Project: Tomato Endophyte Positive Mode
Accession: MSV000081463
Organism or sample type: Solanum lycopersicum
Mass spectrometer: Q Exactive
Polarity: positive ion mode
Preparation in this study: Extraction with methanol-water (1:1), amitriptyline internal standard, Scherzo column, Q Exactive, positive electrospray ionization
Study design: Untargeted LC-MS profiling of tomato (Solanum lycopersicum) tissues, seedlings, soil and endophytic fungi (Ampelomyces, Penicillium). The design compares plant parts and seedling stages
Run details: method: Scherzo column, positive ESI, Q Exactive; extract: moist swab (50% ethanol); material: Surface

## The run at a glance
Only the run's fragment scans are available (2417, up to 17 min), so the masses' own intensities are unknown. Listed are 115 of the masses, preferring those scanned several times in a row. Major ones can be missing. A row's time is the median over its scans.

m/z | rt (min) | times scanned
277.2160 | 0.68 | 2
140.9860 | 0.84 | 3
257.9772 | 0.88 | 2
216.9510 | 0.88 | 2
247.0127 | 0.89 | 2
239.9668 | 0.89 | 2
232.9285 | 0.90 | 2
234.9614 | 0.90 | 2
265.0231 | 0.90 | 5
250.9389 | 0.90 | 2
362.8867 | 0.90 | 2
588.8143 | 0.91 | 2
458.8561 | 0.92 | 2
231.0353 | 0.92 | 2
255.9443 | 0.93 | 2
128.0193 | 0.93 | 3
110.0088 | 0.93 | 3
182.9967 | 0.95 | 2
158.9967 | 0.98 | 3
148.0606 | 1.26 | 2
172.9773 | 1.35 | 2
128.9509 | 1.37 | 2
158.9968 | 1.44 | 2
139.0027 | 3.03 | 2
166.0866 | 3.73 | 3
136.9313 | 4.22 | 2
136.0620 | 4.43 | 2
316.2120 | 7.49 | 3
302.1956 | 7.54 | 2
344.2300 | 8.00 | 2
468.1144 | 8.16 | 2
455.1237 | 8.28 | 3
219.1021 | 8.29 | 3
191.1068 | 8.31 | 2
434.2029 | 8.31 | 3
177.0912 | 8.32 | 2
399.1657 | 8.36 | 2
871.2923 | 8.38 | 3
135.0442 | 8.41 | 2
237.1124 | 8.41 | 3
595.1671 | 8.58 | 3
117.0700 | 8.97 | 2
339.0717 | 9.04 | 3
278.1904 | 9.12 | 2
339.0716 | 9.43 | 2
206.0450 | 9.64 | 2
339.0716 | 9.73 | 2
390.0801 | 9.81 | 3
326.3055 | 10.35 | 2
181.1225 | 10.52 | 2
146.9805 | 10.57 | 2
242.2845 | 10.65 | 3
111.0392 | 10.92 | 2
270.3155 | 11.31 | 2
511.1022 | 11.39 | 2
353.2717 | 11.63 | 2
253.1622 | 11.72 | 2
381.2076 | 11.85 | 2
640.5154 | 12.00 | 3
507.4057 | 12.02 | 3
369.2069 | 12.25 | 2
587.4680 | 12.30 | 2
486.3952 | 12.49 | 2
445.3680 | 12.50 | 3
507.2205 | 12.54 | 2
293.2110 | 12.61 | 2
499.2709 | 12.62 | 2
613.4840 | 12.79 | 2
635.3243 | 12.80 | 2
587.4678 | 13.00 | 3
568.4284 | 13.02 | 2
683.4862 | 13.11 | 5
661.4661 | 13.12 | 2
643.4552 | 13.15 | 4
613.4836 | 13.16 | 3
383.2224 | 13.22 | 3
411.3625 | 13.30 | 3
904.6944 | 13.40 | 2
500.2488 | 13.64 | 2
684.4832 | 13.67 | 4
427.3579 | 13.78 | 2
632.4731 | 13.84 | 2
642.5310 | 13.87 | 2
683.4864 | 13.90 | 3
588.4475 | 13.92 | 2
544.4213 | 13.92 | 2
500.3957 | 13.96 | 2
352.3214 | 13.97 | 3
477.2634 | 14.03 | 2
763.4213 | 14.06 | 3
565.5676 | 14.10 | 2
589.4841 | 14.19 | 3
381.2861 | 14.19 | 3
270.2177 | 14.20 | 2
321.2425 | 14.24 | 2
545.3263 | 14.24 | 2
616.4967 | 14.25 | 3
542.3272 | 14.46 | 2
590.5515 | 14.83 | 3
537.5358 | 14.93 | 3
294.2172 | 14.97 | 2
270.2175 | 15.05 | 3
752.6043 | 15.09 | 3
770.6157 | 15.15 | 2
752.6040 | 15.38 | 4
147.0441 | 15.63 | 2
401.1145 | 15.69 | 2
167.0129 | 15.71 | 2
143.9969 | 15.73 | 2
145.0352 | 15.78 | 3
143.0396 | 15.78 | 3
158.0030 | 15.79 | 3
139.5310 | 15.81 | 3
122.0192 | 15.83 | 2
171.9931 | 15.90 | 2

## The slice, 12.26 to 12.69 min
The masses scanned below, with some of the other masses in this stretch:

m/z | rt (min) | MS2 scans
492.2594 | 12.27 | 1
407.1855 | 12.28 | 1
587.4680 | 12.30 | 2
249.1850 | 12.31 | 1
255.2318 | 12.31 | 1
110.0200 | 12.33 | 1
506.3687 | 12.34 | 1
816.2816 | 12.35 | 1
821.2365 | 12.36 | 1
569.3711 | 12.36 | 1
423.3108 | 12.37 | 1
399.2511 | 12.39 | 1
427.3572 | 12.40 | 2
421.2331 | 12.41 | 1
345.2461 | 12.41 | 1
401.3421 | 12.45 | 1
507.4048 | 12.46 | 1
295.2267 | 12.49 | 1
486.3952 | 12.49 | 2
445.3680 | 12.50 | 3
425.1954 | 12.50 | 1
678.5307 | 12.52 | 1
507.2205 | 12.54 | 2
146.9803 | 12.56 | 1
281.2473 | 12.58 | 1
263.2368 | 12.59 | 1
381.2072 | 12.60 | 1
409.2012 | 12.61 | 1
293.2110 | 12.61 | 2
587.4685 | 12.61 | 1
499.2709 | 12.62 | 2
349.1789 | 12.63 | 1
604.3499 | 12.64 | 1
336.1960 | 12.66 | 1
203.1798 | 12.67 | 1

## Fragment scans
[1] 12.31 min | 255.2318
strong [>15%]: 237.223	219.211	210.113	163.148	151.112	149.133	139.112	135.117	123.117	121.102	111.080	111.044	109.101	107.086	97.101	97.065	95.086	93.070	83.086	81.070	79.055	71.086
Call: The ion is C16H31O2+.
Peak assignments:
237.223 = C16H29O+ loss of H2O
219.211 = C16H27+ loss of 2 H2O
139.112 = C9H15O+
135.117 = C10H15+
123.117 = C9H15+
121.102 = C9H13+
111.080 = C7H11O+
109.101 = C8H13+
107.086 = C8H11+
97.101 = C7H13+
97.065 = C6H9O+
95.086 = C7H11+
93.070 = C7H9+
83.086 = C6H11+
81.070 = C6H9+
79.055 = C6H7+
71.086 = C5H11+

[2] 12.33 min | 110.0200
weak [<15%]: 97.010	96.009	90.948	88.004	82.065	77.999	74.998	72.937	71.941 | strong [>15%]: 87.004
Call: Likely inorganic or metal-containing ion.

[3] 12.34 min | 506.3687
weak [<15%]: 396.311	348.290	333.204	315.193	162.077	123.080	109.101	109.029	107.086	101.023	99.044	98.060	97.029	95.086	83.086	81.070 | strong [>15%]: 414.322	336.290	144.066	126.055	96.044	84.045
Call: Likely formula C26H51NO8 ([M+H]+, ion C26H52NO8+). Class: Organooxygen compounds.
Peak assignments:
414.322 = C23H44NO5+ loss of C3H8O3
396.311 = C23H42NO4+
144.066 = C6H10NO3+
126.055 = C6H8NO2+
96.044 = C5H6NO+
95.086 = C7H11+
84.045 = C4H6NO+

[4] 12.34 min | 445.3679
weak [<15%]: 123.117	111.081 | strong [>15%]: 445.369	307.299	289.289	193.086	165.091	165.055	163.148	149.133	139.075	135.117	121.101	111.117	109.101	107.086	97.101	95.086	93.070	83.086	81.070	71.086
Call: The ion is C29H49O3+.
Peak assignments:
445.369 = precursor
307.299 = C21H39O+
289.289 = C21H37+
193.086 = C11H13O3+
165.091 = C10H13O2+
165.055 = C9H9O3+
163.148 = C12H19+
149.133 = C11H17+
139.075 = C8H11O2+
135.117 = C10H15+
123.117 = C9H15+
121.101 = C9H13+
111.117 = C8H15+
111.081 = C7H11O+
109.101 = C8H13+
107.086 = C8H11+
97.101 = C7H13+
95.086 = C7H11+
93.070 = C7H9+
83.086 = C6H11+
81.070 = C6H9+
71.086 = C5H11+

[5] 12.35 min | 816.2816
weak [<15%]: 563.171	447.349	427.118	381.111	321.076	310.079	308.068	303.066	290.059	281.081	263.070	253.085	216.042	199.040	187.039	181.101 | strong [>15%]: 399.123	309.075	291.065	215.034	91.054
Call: Ion formula probably C50H42NO10+.
Peak assignments:
399.123 = C25H19O5+
321.076 = C19H13O5+
309.075 = C18H13O5+
291.065 = C18H11O4+
263.070 = C17H11O3+
215.034 = C12H7O4+
91.054 = C7H7+
Ranked candidates for C50H38O10 [M+NH4]+:
O=C(Cc1ccccc1)Oc1c(OC(=O)Cc2ccccc2)c(-c2ccc(O)cc2)c(OC(=O)Cc2ccccc2)c(OC(=O)Cc2ccccc2)c1-c1ccc(O)cc1, p=0.45
not listed, p=0.55

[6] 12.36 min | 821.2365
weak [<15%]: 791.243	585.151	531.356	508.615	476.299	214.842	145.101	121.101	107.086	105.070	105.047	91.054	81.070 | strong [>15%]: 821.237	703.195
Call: Likely formula C50H38O10 ([M+Na]+, ion C50H38NaO10+).
Peak assignments:
821.237 = precursor
145.101 = C11H13+
121.101 = C9H13+
107.086 = C8H11+
105.070 = C8H9+
91.054 = C7H7+
81.070 = C6H9+
Ranked candidates for C50H38O10 [M+Na]+:
O=C(Cc1ccccc1)Oc1c(OC(=O)Cc2ccccc2)c(-c2ccc(O)cc2)c(OC(=O)Cc2ccccc2)c(OC(=O)Cc2ccccc2)c1-c1ccc(O)cc1, p=0.39
O=C(Cc1ccccc1)Oc1ccc(-c2c(O)c(OC(=O)Cc3ccccc3)c(-c3ccc(O)cc3)c(OC(=O)Cc3ccccc3)c2OC(=O)Cc2ccccc2)cc1 (in silico), p=0.03
not listed, p=0.58

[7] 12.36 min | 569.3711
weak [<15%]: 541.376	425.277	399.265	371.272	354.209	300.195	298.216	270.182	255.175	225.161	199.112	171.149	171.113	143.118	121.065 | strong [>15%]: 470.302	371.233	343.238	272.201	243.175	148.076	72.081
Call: Likely formula C32H48N4O5 ([M+H]+, ion C32H49N4O5+).
Peak assignments:
541.376 = C31H49N4O4+ loss of CO
470.302 = C27H40N3O4+ loss of C5H9NO
425.277 = C21H37N4O5+
399.265 = C24H35N2O3+
371.233 = C22H31N2O3+
343.238 = C21H31N2O2+
298.216 = C20H28NO+
272.201 = C18H26NO+
270.182 = C13H24N3O3+
255.175 = C18H23O+
243.175 = C17H23O+
225.161 = C12H21N2O2+
171.149 = C9H19N2O+
171.113 = C8H15N2O2+
148.076 = C9H10NO+
143.118 = C7H15N2O+
121.065 = C8H9O+
72.081 = C4H10N+
Ranked candidates for C32H48N4O5 [M+H]+:
CC(C)=CCCC(C)=CCc1cc(CC2NC(=O)C(C(C)C)NC(=O)C(C(C)C)NC(=O)C(C)NC2=O)ccc1O (in silico), p=0.15
not listed, p=0.85

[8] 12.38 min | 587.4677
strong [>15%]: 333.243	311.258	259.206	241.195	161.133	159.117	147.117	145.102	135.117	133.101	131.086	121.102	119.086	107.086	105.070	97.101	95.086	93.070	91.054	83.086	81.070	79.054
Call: Ion formula probably C37H63O5+.
Peak assignments:
333.243 = C21H33O3+
311.258 = C19H35O3+
259.206 = C18H27O+
241.195 = C18H25+
161.133 = C12H17+
159.117 = C12H15+
147.117 = C11H15+
145.102 = C11H13+
135.117 = C10H15+
133.101 = C10H13+
131.086 = C10H11+
121.102 = C9H13+
119.086 = C9H11+
107.086 = C8H11+
105.070 = C8H9+
97.101 = C7H13+
95.086 = C7H11+
93.070 = C7H9+
91.054 = C7H7+
83.086 = C6H11+
81.070 = C6H9+
79.054 = C6H7+

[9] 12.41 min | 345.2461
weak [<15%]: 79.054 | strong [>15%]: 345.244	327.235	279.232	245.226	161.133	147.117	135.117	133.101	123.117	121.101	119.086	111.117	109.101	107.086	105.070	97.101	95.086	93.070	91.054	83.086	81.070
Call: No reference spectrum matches. Ranked ion formulas (unconfirmed): C19H37O3S+ 0.72. Under C19H37O3S+: fragments: 327.235 C19H35O2S+, 279.232 C18H31O2+, 245.226 C18H29+, 161.133 C12H17+, 147.117 C11H15+, 135.117 C10H15+, 133.101 C10H13+, 123.117 C9H15+, 121.101 C9H13+, 119.086 C9H11+, 111.117 C8H15+, 109.101 C8H13+, 107.086 C8H11+, 105.070 C8H9+, 97.101 C7H13+, 95.086 C7H11+, 93.070 C7H9+, 91.054 C7H7+, 83.086 C6H11+, 81.070 C6H9+, 79.054 C6H7+. Neutral losses: H2O to 327.235.

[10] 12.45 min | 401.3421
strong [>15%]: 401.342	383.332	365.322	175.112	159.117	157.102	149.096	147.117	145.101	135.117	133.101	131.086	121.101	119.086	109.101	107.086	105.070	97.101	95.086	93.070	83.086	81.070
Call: Likely formula C27H44O2 ([M+H]+, ion C27H45O2+).
Peak assignments:
401.342 = precursor
383.332 = C27H43O+ loss of H2O
365.322 = C27H41+ loss of 2 H2O
175.112 = C12H15O+
159.117 = C12H15+
157.102 = C12H13+
149.096 = C10H13O+
147.117 = C11H15+
145.101 = C11H13+
135.117 = C10H15+
133.101 = C10H13+
131.086 = C10H11+
121.101 = C9H13+
119.086 = C9H11+
109.101 = C8H13+
107.086 = C8H11+
105.070 = C8H9+
97.101 = C7H13+
95.086 = C7H11+
93.070 = C7H9+
83.086 = C6H11+
81.070 = C6H9+
Ranked candidates for C27H44O2 [M+H]+:
5alpha-Cholestane-3,6-dione, CC(C)CCCC(C)C1CCC2C3CC(=O)C4CC(=O)CCC4(C)C3CCC12C, p=0.07
7alpha-Hydroxy-4-cholesten-3-one, CC(C)CCCC(C)C1CCC2C3C(O)C=C4CC(=O)CCC4(C)C3CCC12C, p=0.06
CC(C)CCCC(C)C1CCC2C3CC(=O)C4C(=O)CCCC4(C)C3CCC12C, p=0.03
not listed, p=0.84

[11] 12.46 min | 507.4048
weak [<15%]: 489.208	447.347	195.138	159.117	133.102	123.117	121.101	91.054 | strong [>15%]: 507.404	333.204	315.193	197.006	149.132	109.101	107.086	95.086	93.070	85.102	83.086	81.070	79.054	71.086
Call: Ion formula probably C31H55O5+.
Peak assignments:
507.404 = precursor
447.347 = C28H47O4+ loss of C3H8O
195.138 = C12H19O2+
159.117 = C12H15+
149.132 = C11H17+
133.102 = C10H13+
123.117 = C9H15+
121.101 = C9H13+
109.101 = C8H13+
107.086 = C8H11+
95.086 = C7H11+
93.070 = C7H9+
91.054 = C7H7+
85.102 = C6H13+
83.086 = C6H11+
81.070 = C6H9+
79.054 = C6H7+
71.086 = C5H11+

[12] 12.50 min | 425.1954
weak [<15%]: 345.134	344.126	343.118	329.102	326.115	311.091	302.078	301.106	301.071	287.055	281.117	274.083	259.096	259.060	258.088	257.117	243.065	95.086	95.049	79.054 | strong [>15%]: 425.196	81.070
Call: Ion formula probably C25H29O6+.
Peak assignments:
425.196 = precursor
345.134 = C19H21O6+ loss of C6H8
343.118 = C19H19O6+ loss of C6H10
329.102 = C18H17O6+ loss of C7H12
311.091 = C18H15O5+
301.106 = C17H17O5+
259.060 = C14H11O5+
257.117 = C16H17O3+
81.070 = C6H9+
79.054 = C6H7+

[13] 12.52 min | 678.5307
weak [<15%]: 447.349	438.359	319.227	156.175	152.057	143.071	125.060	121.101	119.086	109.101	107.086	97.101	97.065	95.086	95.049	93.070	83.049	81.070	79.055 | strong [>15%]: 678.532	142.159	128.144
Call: Ion formula probably C40H72NO7+. Another ion of the same compound would help confirm this.
Peak assignments:
678.532 = precursor
319.227 = C20H31O3+
156.175 = C10H22N+
143.071 = C7H11O3+
142.159 = C9H20N+
128.144 = C8H18N+
125.060 = C7H9O2+
109.101 = C8H13+
107.086 = C8H11+
97.065 = C6H9O+
95.086 = C7H11+
81.070 = C6H9+

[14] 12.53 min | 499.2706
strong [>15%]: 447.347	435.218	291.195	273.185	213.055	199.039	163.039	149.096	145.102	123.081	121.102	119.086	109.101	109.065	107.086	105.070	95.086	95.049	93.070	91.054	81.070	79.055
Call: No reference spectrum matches. Ranked ion formulas (unconfirmed): C29H39O7+ 0.37. By mass alone: 149.096 C10H13O+, 145.102 C11H13+, 121.102 C9H13+, 119.086 C9H11+, 109.101 C8H13+, 107.086 C8H11+, 105.070 C8H9+, 95.086 C7H11+, 93.070 C7H9+, 91.054 C7H7+, 81.070 C6H9+, 79.055 C6H7+.

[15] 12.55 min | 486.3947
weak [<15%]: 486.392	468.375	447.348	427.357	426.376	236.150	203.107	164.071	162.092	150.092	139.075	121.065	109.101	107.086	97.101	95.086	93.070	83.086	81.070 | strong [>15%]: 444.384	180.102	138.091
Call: The ion is C31H52NO3+.
Peak assignments:
486.392 = precursor
444.384 = C29H50NO2+ loss of C2H2O
427.357 = C29H47O2+ loss of C2H5NO
180.102 = C10H14NO2+
164.071 = C9H10NO2+
139.075 = C8H11O2+
138.091 = C8H12NO+
121.065 = C8H9O+
81.070 = C6H9+

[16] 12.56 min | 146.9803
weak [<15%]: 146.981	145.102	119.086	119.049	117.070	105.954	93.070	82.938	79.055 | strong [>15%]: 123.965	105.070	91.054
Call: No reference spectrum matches. Formula: undetermined.

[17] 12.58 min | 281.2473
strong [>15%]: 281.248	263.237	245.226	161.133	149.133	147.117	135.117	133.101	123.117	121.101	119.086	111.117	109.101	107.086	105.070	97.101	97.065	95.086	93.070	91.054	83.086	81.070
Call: The ion is C18H33O2+.
Peak assignments:
281.248 = precursor
263.237 = C18H31O+ loss of H2O
245.226 = C18H29+ loss of 2 H2O
149.133 = C11H17+
147.117 = C11H15+
135.117 = C10H15+
133.101 = C10H13+
123.117 = C9H15+
121.101 = C9H13+
119.086 = C9H11+
111.117 = C8H15+
109.101 = C8H13+
107.086 = C8H11+
105.070 = C8H9+
97.101 = C7H13+
97.065 = C6H9O+
95.086 = C7H11+
93.070 = C7H9+
91.054 = C7H7+
83.086 = C6H11+
81.070 = C6H9+

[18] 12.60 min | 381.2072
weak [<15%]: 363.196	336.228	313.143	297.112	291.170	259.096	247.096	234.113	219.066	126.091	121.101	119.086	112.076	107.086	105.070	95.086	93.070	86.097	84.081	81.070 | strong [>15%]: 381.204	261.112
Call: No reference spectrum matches. Formula: undetermined. By mass alone: 121.101 C9H13+, 107.086 C8H11+.

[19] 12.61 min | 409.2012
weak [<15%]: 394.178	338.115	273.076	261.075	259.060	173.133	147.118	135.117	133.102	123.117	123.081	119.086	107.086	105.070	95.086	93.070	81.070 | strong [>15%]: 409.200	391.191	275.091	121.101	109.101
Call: The ion is C25H29O5+.
Peak assignments:
409.200 = precursor
391.191 = C25H27O4+ loss of H2O
275.091 = C15H15O5+
273.076 = C15H13O5+
261.075 = C14H13O5+
259.060 = C14H11O5+
173.133 = C13H17+
147.118 = C11H15+
135.117 = C10H15+
133.102 = C10H13+
123.117 = C9H15+
123.081 = C8H11O+
121.101 = C9H13+
119.086 = C9H11+
109.101 = C8H13+
107.086 = C8H11+
105.070 = C8H9+
95.086 = C7H11+
93.070 = C7H9+
81.070 = C6H9+

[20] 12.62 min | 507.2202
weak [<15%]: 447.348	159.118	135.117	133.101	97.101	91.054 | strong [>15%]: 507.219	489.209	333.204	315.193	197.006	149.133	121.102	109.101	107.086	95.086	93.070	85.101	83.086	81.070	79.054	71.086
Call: Likely formula C24H36O10 ([M+Na]+, ion C24H36NaO10+).
Peak assignments:
507.219 = precursor
489.209 = C24H34NaO9+ loss of H2O
333.204 = C18H30NaO4+
315.193 = C18H28NaO3+
197.006 = C6H6NaO6+
159.118 = C12H15+
149.133 = C11H17+
135.117 = C10H15+
133.101 = C10H13+
121.102 = C9H13+
109.101 = C8H13+
107.086 = C8H11+
97.101 = C7H13+
95.086 = C7H11+
93.070 = C7H9+
91.054 = C7H7+
85.101 = C6H13+
83.086 = C6H11+
81.070 = C6H9+
79.054 = C6H7+
71.086 = C5H11+

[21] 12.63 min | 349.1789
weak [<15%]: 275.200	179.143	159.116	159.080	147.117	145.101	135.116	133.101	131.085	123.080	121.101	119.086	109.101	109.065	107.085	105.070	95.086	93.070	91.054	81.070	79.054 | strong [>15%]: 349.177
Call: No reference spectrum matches. Ranked ion formulas (unconfirmed): C23H25O3+ 0.74; C15H29N2O5S+ 0.13. Under C23H25O3+: assigned ions: 179.143 C12H19O+, 159.116 C12H15+, 159.080 C11H11O+, 147.117 C11H15+, 145.101 C11H13+, 135.116 C10H15+, 133.101 C10H13+, 131.085 C10H11+, 123.080 C8H11O+, 121.101 C9H13+, 119.086 C9H11+, 109.101 C8H13+, 109.065 C7H9O+, 107.085 C8H11+, 105.070 C8H9+, 95.086 C7H11+, 93.070 C7H9+, 91.054 C7H7+, 81.070 C6H9+, 79.054 C6H7+.

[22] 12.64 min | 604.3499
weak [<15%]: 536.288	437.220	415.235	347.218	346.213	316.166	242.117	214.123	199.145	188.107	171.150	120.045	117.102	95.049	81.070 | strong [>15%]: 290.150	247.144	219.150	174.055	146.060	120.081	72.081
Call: [M+H]+ of C34H45N5O5; a weak lead is Nidulanin A, C=CC(C)(C)Nc1ccccc1C(=O)CC1NC(=O)C(C(C)C)NC(=O)C(C(C)C)NC(=O)C(Cc2ccccc2)NC1=O or something close to it.
Peak assignments:
536.288 = C29H38N5O5+ loss of C5H8
437.220 = C24H29N4O4+
415.235 = C22H31N4O4+
346.213 = C19H28N3O3+
316.166 = C17H22N3O3+
290.150 = C15H20N3O3+
247.144 = C14H19N2O2+
242.117 = C15H16NO2+
219.150 = C13H19N2O+
214.123 = C14H16NO+
199.145 = C10H19N2O2+
188.107 = C12H14NO+
174.055 = C10H8NO2+
171.150 = C9H19N2O+
146.060 = C9H8NO+
120.081 = C8H10N+
120.045 = C7H6NO+
117.102 = C5H13N2O+
95.049 = C6H7O+
81.070 = C6H9+
72.081 = C4H10N+

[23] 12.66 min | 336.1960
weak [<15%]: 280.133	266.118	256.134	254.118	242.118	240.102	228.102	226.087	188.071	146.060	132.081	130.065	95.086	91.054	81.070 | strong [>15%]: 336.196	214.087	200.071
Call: The ion is C22H26NO2+.
Peak assignments:
336.196 = precursor
254.118 = C16H16NO2+ loss of C6H10
228.102 = C14H14NO2+
214.087 = C13H12NO2+
200.071 = C12H10NO2+

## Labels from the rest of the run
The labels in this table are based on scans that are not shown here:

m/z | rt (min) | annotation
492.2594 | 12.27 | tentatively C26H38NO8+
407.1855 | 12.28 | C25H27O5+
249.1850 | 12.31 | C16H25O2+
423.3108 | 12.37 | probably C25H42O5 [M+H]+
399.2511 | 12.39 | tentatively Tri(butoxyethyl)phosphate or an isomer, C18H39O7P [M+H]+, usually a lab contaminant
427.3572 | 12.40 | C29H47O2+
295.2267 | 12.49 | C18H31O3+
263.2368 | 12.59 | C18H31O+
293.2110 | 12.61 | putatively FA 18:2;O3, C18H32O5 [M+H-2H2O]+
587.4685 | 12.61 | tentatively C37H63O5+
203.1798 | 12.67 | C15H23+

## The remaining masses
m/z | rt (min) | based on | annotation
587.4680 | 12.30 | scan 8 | tentatively C37H63O5+
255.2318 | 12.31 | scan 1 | C16H31O2+
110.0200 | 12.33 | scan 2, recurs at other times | probably an inorganic or metal-containing ion (perhaps background, or a peak's tail)
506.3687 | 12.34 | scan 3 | probably C26H51NO8 [M+H]+
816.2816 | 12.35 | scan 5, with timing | probably [M+NH4]+ of the molecule that gives 821.2365 (C50H38O10)
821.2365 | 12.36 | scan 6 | probably C50H38O10 [M+Na]+
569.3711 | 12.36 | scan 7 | probably C32H48N4O5 [M+H]+
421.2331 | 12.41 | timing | probably [M+Na]+ of the molecule that gives 399.2511 (tentatively Tri(butoxyethyl)phosphate or an isomer), usually a lab contaminant
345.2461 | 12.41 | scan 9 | unlabelled
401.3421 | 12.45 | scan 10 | probably C27H44O2 [M+H]+
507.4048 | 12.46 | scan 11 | tentatively C31H55O5+
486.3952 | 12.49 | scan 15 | C31H52NO3+
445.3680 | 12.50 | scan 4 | C29H49O3+
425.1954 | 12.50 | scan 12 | tentatively C25H29O6+
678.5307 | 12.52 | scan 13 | tentatively C40H72NO7+
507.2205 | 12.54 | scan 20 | probably C24H36O10 [M+Na]+
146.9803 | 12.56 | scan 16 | unlabelled
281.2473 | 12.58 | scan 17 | C18H33O2+
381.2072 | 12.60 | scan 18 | unlabelled
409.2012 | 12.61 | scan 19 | C25H29O5+
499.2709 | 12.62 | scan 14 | unlabelled
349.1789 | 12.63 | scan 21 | unlabelled
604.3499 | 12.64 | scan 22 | tentatively Nidulanin A or an isomer, C34H45N5O5 [M+H]+
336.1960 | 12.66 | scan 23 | C22H26NO2+

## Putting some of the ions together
- At 12.36 min, 2 masses probably come from one molecule, C50H38O10: 821.2365 [M+Na]+ and 816.2816 [M+NH4]+.
- At 12.39 min, 2 masses probably come from one molecule, tentatively Tri(butoxyethyl)phosphate or an isomer (C18H39O7P), usually a lab contaminant: 399.2511 [M+H]+ and 421.2331 [M+Na]+.